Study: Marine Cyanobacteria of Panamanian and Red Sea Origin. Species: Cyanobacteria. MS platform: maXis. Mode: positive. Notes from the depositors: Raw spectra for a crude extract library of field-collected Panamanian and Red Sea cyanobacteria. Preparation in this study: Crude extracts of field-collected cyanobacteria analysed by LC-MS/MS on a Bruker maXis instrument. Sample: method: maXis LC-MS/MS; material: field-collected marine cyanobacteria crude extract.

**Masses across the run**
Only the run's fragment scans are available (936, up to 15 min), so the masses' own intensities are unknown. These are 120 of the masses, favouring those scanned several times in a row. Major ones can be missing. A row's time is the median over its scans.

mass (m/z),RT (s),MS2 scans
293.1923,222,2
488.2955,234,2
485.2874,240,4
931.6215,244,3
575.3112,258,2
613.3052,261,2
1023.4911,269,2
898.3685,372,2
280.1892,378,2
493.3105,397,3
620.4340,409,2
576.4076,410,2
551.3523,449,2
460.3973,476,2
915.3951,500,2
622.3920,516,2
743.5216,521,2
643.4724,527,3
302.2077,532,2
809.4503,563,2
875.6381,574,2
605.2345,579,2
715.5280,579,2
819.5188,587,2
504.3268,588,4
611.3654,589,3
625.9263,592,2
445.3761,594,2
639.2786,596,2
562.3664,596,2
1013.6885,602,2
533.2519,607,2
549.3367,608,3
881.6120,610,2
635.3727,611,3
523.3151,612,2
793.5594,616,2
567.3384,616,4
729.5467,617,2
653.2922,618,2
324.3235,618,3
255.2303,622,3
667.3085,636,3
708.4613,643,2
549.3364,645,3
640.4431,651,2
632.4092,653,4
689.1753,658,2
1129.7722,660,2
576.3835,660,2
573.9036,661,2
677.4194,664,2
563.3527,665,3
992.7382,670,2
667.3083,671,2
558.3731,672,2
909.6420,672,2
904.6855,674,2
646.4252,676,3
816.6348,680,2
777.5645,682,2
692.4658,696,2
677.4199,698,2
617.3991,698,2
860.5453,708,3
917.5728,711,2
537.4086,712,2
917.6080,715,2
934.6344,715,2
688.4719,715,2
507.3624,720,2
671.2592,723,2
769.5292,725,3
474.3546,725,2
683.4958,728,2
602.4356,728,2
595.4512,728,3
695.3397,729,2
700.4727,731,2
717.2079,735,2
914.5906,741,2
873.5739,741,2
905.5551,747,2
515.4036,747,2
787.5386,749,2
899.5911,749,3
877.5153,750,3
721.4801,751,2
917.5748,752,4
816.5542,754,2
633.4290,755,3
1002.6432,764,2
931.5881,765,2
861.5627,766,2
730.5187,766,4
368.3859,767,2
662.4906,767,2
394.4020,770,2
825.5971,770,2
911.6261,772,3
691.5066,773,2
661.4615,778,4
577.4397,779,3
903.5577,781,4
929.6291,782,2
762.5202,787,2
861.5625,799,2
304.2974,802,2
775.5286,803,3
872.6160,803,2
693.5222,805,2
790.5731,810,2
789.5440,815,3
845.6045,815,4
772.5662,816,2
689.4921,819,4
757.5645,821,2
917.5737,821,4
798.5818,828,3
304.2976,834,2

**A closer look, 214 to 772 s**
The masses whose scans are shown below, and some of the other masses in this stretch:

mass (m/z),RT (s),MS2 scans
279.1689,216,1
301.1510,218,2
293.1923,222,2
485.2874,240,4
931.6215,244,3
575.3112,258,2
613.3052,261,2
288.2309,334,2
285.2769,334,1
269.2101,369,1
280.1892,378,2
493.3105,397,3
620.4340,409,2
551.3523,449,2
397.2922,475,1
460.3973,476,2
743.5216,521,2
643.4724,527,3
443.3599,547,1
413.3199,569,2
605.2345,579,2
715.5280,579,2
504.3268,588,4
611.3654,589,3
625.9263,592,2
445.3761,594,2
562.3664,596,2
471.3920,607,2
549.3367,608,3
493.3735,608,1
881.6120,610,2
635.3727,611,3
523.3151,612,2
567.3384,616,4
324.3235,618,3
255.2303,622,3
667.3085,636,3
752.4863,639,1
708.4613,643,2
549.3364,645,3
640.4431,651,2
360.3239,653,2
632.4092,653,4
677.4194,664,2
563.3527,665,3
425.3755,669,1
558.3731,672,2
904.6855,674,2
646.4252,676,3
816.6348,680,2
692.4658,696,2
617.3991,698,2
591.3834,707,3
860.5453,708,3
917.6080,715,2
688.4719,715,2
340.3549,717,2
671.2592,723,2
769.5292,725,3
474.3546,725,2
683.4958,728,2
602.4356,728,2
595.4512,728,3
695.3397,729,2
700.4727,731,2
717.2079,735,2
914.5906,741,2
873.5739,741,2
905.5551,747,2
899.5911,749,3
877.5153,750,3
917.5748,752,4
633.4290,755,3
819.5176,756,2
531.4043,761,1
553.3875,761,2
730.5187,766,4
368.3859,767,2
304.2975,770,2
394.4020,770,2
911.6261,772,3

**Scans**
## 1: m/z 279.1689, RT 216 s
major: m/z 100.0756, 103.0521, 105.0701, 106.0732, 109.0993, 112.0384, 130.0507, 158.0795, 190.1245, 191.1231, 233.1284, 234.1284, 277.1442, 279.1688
Likely santacruzamate A, CCOC(=O)NCCCC(=O)NCCc1ccccc1 (C15H22N2O3, [M+H]+). Likely class: Carboxylic acids and derivatives.
Peaks:
  279.1688 C15H23N2O3+ precursor
  233.1284 C13H17N2O2+ loss of C2H6O
  190.1245 C12H16NO+ loss of C3H7NO2
  158.0795 C7H12NO3+ loss of C8H11N
  130.0507 C5H8NO3+ loss of C10H15N
  112.0384 C5H6NO2+ loss of C10H17NO
  109.0993 C8H13+ loss of C7H10N2O3
  105.0701 C8H9+ loss of C7H14N2O3
  103.0521 C3H7N2O2+ loss of C12H16O
  100.0756 C5H10NO+ loss of C10H13NO2
Candidates for C15H22N2O3 [M+H]+, with the chance of each:
  santacruzamate A, CCOC(=O)NCCCC(=O)NCCc1ccccc1 88%
  something else 12%

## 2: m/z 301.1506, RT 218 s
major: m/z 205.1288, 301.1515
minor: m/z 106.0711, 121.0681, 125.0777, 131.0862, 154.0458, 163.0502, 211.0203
Comes out with scan 1, and together they fit one molecule, C15H22N2O3, as [M+H]+ there and [M+Na]+ here. Likely santacruzamate A, CCOC(=O)NCCCC(=O)NCCc1ccccc1 (C15H22N2O3, [M+Na]+). Likely class: Carboxylic acids and derivatives. Another ion of the same compound would help confirm this.
Peaks:
  301.1515 C15H22N2NaO3+ precursor
  205.1288 C10H18N2NaO+ loss of C5H4O2
  154.0458 C5H9NNaO3+ loss of C10H13N
  131.0862 C10H11+ loss of C5H11N2NaO3

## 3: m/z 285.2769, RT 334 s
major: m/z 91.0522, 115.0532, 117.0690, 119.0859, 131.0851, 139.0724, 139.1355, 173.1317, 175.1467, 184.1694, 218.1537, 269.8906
Best ion formula, uncertain: C18H37O2+.

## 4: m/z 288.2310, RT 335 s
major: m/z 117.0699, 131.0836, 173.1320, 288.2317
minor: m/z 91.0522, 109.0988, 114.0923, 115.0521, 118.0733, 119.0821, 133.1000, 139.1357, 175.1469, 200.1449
Likely formula C19H29NO ([M+H]+, ion C19H30NO+).
Peaks:
  288.2317 C19H30NO+ precursor
  200.1449 C14H18N+ loss of C5H12O
  175.1469 C13H19+ loss of C6H11NO
  173.1320 C13H17+ loss of C6H13NO
  133.1000 C10H13+ loss of C9H17NO
  117.0699 C9H9+ loss of C10H21NO
  114.0923 C6H12NO+ loss of C13H18

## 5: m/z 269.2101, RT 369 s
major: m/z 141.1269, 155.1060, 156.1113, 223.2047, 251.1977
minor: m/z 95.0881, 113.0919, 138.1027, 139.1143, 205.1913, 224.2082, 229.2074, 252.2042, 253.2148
The ion is C16H29O3+.
Peaks:
  251.1977 C16H27O2+ loss of H2O
  223.2047 C15H27O+ loss of CH2O2
  155.1060 C9H15O2+ loss of C7H14O
  141.1269 C9H17O+ loss of C7H12O2

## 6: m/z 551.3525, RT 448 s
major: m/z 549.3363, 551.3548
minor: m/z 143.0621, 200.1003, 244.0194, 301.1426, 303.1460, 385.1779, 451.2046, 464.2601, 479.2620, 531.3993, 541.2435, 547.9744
Best ion formula, uncertain: C31H51O8+. This scan alone may not settle the call.

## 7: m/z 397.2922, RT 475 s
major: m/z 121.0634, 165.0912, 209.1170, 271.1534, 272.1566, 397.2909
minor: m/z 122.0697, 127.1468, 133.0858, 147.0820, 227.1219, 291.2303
Tentatively CCCCCCC(C)(C)c1ccc(OCCOCCOCCOCCO)cc1 or a related isomer (C23H40O5, [M+H]+).
Peaks:
  397.2909 C23H41O5+ precursor
  291.2303 C19H31O2+ loss of C4H10O3
  271.1534 C14H23O5+ loss of C9H18
  209.1170 C12H17O3+ loss of C11H24O2
  165.0912 C10H13O2+
  147.0820 C10H11O+
  127.1468 C9H19+
  121.0634 C8H9O+
Candidates for C23H40O5 [M+H]+, with the chance of each:
  CCCCCCC(C)(C)c1ccc(OCCOCCOCCOCCO)cc1 38%
  CCCC(C)(CC(C)C)c1ccc(OCCOCCOCCOCCO)cc1 5%
  CCC(C)CCC(CC)c1ccc(OCCOCCOCCOCCO)cc1 4%
  something else 53%

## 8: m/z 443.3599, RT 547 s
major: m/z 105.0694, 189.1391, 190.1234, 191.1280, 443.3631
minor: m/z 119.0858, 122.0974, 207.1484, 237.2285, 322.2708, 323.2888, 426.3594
Likely formula C28H46N2O2 ([M+H]+, ion C28H47N2O2+).
Peaks:
  443.3631 C28H47N2O2+ precursor
  322.2708 C20H36NO2+ loss of C8H11N
  207.1484 C12H19N2O+
  190.1234 C12H16NO+
  189.1391 C12H17N2+
  122.0974 C8H12N+
  119.0858 C9H11+
  105.0694 C8H9+
Candidates for C28H46N2O2 [M+H]+, with the chance of each:
  CCCCCCC=CCCCCCCCC(=O)NCCCC(=O)NCCc1ccccc1 (in silico) 23%
  something else 77%

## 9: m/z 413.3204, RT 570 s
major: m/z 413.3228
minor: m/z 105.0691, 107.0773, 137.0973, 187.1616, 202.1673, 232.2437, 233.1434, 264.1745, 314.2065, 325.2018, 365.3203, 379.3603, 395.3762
Best ion formula, uncertain: C22H46NaO5+. Another ion of the same compound would help confirm this.

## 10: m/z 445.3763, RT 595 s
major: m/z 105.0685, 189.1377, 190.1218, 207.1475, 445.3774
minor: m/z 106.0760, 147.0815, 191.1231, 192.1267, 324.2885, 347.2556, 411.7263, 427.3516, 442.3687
Likely formula C28H48N2O2 ([M+H]+, ion C28H49N2O2+).
Peaks:
  445.3774 C28H49N2O2+ precursor
  324.2885 C20H38NO2+ loss of C8H11N
  207.1475 C12H19N2O+
  190.1218 C12H16NO+
  189.1377 C12H17N2+
  147.0815 C10H11O+
  105.0685 C8H9+

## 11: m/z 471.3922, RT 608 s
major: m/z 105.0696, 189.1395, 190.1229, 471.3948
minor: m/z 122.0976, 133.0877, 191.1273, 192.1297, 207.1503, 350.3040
Likely formula C30H50N2O2 ([M+H]+, ion C30H51N2O2+).
Peaks:
  471.3948 C30H51N2O2+ precursor
  350.3040 C22H40NO2+ loss of C8H11N
  207.1503 C12H19N2O+
  190.1229 C12H16NO+
  189.1395 C12H17N2+
  122.0976 C8H12N+
  105.0696 C8H9+
Candidates for C30H50N2O2 [M+H]+, with the chance of each:
  CCCCCCCCC=CCCCCCCCC(=O)NCCCC(=O)NCCc1ccccc1 (in silico) 19%
  something else 81%

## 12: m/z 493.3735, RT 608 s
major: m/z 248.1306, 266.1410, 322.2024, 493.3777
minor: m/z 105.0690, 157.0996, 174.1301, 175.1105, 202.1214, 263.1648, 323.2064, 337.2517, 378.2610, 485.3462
Appears at about the same time as scan 11, and the two masses fit one molecule, C30H50N2O2, as [M+H]+ there and [M+Na]+ here. So this ion is probably C30H50N2NaO2+.

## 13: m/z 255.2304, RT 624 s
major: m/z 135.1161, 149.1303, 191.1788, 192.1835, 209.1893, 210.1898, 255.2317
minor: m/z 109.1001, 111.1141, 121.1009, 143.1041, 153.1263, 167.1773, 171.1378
Likely formula C16H30O2 ([M+H]+, ion C16H31O2+). Likely class: Fatty Acyls.
Peaks:
  255.2317 C16H31O2+ precursor
  209.1893 C14H25O+ loss of C2H6O
  191.1788 C14H23+
  171.1378 C10H19O2+ loss of C6H12
  153.1263 C10H17O+ loss of C6H14O
  135.1161 C10H15+
  121.1009 C9H13+
  109.1001 C8H13+ loss of C8H18O2

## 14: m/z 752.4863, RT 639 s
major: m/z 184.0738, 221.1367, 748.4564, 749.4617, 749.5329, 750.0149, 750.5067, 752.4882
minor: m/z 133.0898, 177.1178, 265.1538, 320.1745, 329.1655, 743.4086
Best ion formula, uncertain: C41H71NO9P+.

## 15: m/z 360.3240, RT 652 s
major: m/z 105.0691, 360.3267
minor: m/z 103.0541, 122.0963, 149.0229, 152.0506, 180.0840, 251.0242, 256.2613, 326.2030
The ion is C24H42NO+.
Peaks:
  360.3267 C24H42NO+ precursor
  256.2613 C16H34NO+ loss of C8H8
  122.0963 C8H12N+
  105.0691 C8H9+
  103.0541 C8H7+

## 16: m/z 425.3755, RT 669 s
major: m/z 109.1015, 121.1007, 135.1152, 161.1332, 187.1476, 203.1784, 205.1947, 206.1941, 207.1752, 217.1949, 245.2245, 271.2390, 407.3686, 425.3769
The ion is C30H49O+.
Peaks:
  425.3769 C30H49O+ precursor
  407.3686 C30H47+ loss of H2O
  271.2390 C20H31+ loss of C10H18O
  245.2245 C18H29+ loss of C12H20O
  217.1949 C16H25+
  207.1752 C14H23O+
  205.1947 C15H25+
  203.1784 C15H23+
  187.1476 C14H19+
  161.1332 C12H17+
  135.1152 C10H15+
  121.1007 C9H13+
  109.1015 C8H13+
Candidates, with the chance of each:
  Protopanaxadiol, CC(C)=CCCC(C)(O)C1CCC2(C)C1C(O)CC1C3(C)CCC(O)C(C)(C)C3CCC12C as [M+H-2H2O]+ 20%
  Olean-12-en-3-one, CC1(C)CCC2(C)CCC3(C)C(=CCC4C5(C)CCC(=O)C(C)(C)C5CCC43C)C2C1 as [M+H]+ 9%
  something else 71%

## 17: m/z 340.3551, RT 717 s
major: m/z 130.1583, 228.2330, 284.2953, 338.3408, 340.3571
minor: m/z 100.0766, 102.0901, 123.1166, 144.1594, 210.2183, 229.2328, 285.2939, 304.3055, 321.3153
Likely formula C22H45NO ([M+H]+, ion C22H46NO+). Likely class: Fatty Acyls.
Peaks:
  340.3571 C22H46NO+ precursor
  284.2953 C18H38NO+ loss of C4H8
  228.2330 C14H30NO+ loss of C8H16
  130.1583 C8H20N+
  123.1166 C9H15+
  102.0901 C5H12NO+
  100.0766 C5H10NO+

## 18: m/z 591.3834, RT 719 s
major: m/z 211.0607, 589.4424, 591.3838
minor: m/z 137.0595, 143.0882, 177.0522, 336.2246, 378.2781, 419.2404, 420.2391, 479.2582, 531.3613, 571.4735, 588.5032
Best ion formula, uncertain: C32H56NaO8+.

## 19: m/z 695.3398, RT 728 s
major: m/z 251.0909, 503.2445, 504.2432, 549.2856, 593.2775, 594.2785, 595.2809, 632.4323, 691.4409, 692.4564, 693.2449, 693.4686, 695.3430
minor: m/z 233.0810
Best ion formula, uncertain: C40H47N4O7+. This scan alone may not settle the call.
Peaks:
  695.3430 C40H47N4O7+ precursor
  593.2775 C35H37N4O5+ loss of C5H10O2
  549.2856 C34H37N4O3+ loss of C6H10O4

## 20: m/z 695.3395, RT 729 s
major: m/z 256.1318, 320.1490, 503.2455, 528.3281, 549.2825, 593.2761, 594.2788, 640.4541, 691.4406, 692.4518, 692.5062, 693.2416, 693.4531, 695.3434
Best ion formula, uncertain: C40H47N4O7+. This scan alone may not settle the call.
Peaks:
  695.3434 C40H47N4O7+ precursor
  593.2761 C35H37N4O5+ loss of C5H10O2

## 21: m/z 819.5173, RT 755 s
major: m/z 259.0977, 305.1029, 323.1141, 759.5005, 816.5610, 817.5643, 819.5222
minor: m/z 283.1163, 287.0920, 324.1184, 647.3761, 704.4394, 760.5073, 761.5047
Likely formula C44H76O12 ([M+Na]+, ion C44H76NaO12+).
Peaks:
  819.5222 C44H76NaO12+ precursor
  759.5005 C42H72NaO10+ loss of C2H4O2
  647.3761 C34H56NaO10+ loss of C10H20O2
  259.0977 C15H15O4+

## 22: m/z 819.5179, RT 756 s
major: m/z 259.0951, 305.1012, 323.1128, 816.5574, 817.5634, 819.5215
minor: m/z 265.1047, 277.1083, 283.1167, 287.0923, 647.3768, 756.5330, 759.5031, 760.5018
Likely formula C44H76O12 ([M+Na]+, ion C44H76NaO12+).
Peaks:
  819.5215 C44H76NaO12+ precursor
  759.5031 C42H72NaO10+ loss of C2H4O2
  647.3768 C34H56NaO10+ loss of C10H20O2
  277.1083 C15H17O5+

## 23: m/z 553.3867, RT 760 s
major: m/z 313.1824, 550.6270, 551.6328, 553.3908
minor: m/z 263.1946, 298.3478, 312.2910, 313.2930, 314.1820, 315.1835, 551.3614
Best ion formula, uncertain: C30H58NaO5S+.

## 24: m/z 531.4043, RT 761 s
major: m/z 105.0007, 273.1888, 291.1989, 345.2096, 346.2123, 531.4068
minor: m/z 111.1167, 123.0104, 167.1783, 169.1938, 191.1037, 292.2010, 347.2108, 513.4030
Likely formula C30H58O5S ([M+H]+, ion C30H59O5S+). Likely class: Carboxylic acids and derivatives.
Peaks:
  531.4068 C30H59O5S+ precursor
  513.4030 C30H57O4S+ loss of H2O
  345.2096 C18H33O4S+ loss of C12H26O
  273.1888 C15H29O2S+
  169.1938 C12H25+
  167.1783 C12H23+
  123.0104 C3H7O3S+
  111.1167 C8H15+
  105.0007 C3H5O2S+
Candidates for C30H58O5S [M+H]+, with the chance of each:
  Didodecyl 3,3'-sulphinylbispropionate, CCCCCCCCCCCCOC(=O)CC[S+]([O-])CCC(=O)OCCCCCCCCCCCC 21%
  CCCCCCCCCCCCOC(=O)CCSCCC(=O)OCCCCCCC(O)CCCCC 12%
  something else 67%

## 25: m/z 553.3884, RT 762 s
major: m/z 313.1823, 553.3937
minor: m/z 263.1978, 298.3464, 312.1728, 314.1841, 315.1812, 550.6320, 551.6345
Elutes with scan 24, and together they fit one molecule, C30H58O5S, as [M+H]+ there and [M+Na]+ here. The ion is then C30H58NaO5S+.

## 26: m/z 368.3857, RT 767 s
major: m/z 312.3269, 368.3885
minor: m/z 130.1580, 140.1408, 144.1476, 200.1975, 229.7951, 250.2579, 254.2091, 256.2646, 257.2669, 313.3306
Likely formula C24H49NO ([M+H]+, ion C24H50NO+). Likely class: Fatty Acyls.
Peaks:
  368.3885 C24H50NO+ precursor
  312.3269 C20H42NO+ loss of C4H8
  256.2646 C16H34NO+ loss of C8H16
  130.1580 C8H20N+
Candidates for C24H49NO [M+H]+, with the chance of each:
  N,N-dibutylhexadecanamide, CCCCCCCCCCCCCCCC(=O)N(CCCC)CCCC 29%
  CCCCCCCCCCCCCCCC(=O)N(CC(C)C)CC(C)C (in silico) 10%
  something else 61%

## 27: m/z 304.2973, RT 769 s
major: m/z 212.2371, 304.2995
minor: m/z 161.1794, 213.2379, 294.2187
Best ion formula, uncertain: C21H38N+.

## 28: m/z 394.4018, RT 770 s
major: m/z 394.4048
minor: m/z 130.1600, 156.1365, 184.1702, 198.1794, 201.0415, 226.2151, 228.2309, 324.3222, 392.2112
Tentatively N-octyloctadec-9-enamide, CCCCCCCCC=CCCCCCCCC(=O)NCCCCCCCC or a related isomer (C26H51NO, [M+H]+).
Peaks:
  394.4048 C26H52NO+ precursor
  228.2309 C14H30NO+ loss of C12H22
  226.2151 C14H28NO+ loss of C12H24
  184.1702 C11H22NO+
  156.1365 C9H18NO+
  130.1600 C8H20N+

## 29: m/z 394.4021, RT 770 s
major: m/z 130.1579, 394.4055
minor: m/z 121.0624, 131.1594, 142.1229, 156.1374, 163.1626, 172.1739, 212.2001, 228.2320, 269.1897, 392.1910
Likely formula C26H51NO ([M+H]+, ion C26H52NO+). This scan alone may not settle the call.
Peaks:
  394.4055 C26H52NO+ precursor
  228.2320 C14H30NO+ loss of C12H22
  212.2001 C13H26NO+ loss of C13H26
  156.1374 C9H18NO+
  142.1229 C8H16NO+
  130.1579 C8H20N+
Candidates for C26H51NO [M+H]+, with the chance of each:
  N-octyloctadec-9-enamide, CCCCCCCCC=CCCCCCCCC(=O)NCCCCCCCC 38%
  N,N-dibutyloctadec-9-enamide, CCCCCCCCC=CCCCCCCCC(=O)N(CCCC)CCCC 4%
  something else 58%

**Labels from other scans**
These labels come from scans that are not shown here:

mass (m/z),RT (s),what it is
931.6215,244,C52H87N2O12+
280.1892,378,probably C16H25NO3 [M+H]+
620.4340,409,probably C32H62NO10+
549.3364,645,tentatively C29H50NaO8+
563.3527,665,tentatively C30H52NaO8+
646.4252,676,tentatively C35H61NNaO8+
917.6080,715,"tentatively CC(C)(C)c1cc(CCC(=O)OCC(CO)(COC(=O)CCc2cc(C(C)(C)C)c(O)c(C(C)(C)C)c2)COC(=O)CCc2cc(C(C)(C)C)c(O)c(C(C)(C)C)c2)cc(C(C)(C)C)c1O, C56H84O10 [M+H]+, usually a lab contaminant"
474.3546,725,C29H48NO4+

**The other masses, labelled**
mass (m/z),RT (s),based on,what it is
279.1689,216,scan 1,"likely santacruzamate A, C15H22N2O3 [M+H]+"
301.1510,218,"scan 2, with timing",probably [M+Na]+ of the molecule that gives 279.1689 (likely santacruzamate A)
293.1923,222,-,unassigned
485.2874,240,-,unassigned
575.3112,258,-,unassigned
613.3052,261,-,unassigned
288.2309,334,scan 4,probably C19H29NO [M+H]+
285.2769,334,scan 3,tentatively C18H37O2+
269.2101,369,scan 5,C16H29O3+
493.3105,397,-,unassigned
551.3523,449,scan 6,"tentatively C31H51O8+, in a PEG-type series, so probably a contaminant"
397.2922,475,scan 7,"tentatively CCCCCCC(C)(C)c1ccc(OCCOCCOCCOCCO)cc1 or an isomer, C23H40O5 [M+H]+, usually a lab contaminant"
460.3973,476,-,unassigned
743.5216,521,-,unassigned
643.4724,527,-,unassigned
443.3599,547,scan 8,probably C28H46N2O2 [M+H]+
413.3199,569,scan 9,tentatively C22H46NaO5+
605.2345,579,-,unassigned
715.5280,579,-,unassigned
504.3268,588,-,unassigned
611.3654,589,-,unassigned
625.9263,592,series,"likely an ethoxylated polymer, in a series 44.026 Da apart in neutral mass"
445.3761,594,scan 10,probably C28H48N2O2 [M+H]+
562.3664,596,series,"likely an ethoxylated polymer, in a series 44.026 Da apart in neutral mass"
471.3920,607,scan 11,probably C30H50N2O2 [M+H]+
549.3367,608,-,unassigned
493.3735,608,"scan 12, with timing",probably [M+Na]+ of the molecule that gives 471.3920 (C30H50N2O2)
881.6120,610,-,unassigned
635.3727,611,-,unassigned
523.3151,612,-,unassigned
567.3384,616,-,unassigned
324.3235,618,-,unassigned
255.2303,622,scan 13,probably C16H30O2 [M+H]+
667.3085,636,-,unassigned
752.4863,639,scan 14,"tentatively C41H71NO9P+, in a PEG-type series, so probably a contaminant"
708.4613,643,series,"likely an ethoxylated polymer, in a series 44.026 Da apart in neutral mass"
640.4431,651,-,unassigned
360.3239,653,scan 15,C24H42NO+
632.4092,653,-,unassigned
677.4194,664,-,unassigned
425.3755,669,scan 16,C30H49O+
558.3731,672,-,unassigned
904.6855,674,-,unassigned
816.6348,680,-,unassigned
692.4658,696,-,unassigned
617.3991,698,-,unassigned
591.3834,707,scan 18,tentatively C32H56NaO8+
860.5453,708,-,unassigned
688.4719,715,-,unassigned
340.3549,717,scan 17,probably C22H45NO [M+H]+
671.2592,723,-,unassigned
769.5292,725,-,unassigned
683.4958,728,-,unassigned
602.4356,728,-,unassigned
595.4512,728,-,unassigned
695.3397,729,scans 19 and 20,tentatively C40H47N4O7+
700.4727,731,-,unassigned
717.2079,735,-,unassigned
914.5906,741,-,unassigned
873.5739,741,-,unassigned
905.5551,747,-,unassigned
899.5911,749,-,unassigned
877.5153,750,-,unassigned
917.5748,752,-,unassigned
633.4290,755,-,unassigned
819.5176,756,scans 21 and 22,probably C44H76O12 [M+Na]+
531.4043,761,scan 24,probably C30H58O5S [M+H]+
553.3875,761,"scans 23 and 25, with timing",probably [M+Na]+ of the molecule that gives 531.4043 (C30H58O5S)
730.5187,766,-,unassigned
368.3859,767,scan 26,probably C24H49NO [M+H]+
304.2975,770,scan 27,tentatively C21H38N+
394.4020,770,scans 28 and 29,"tentatively N-octyloctadec-9-enamide or an isomer, C26H51NO [M+H]+"
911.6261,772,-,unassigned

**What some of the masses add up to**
- At 216 s, 2 masses probably come from one molecule, likely santacruzamate A (C15H22N2O3): 279.1689 [M+H]+ and 301.1510 [M+Na]+.
- At 607 s, 2 masses probably come from one molecule, C30H50N2O2: 471.3920 [M+H]+ and 493.3735 [M+Na]+.
- At 761 s, 2 masses probably come from one molecule, C30H58O5S: 531.4043 [M+H]+ and 553.3875 [M+Na]+.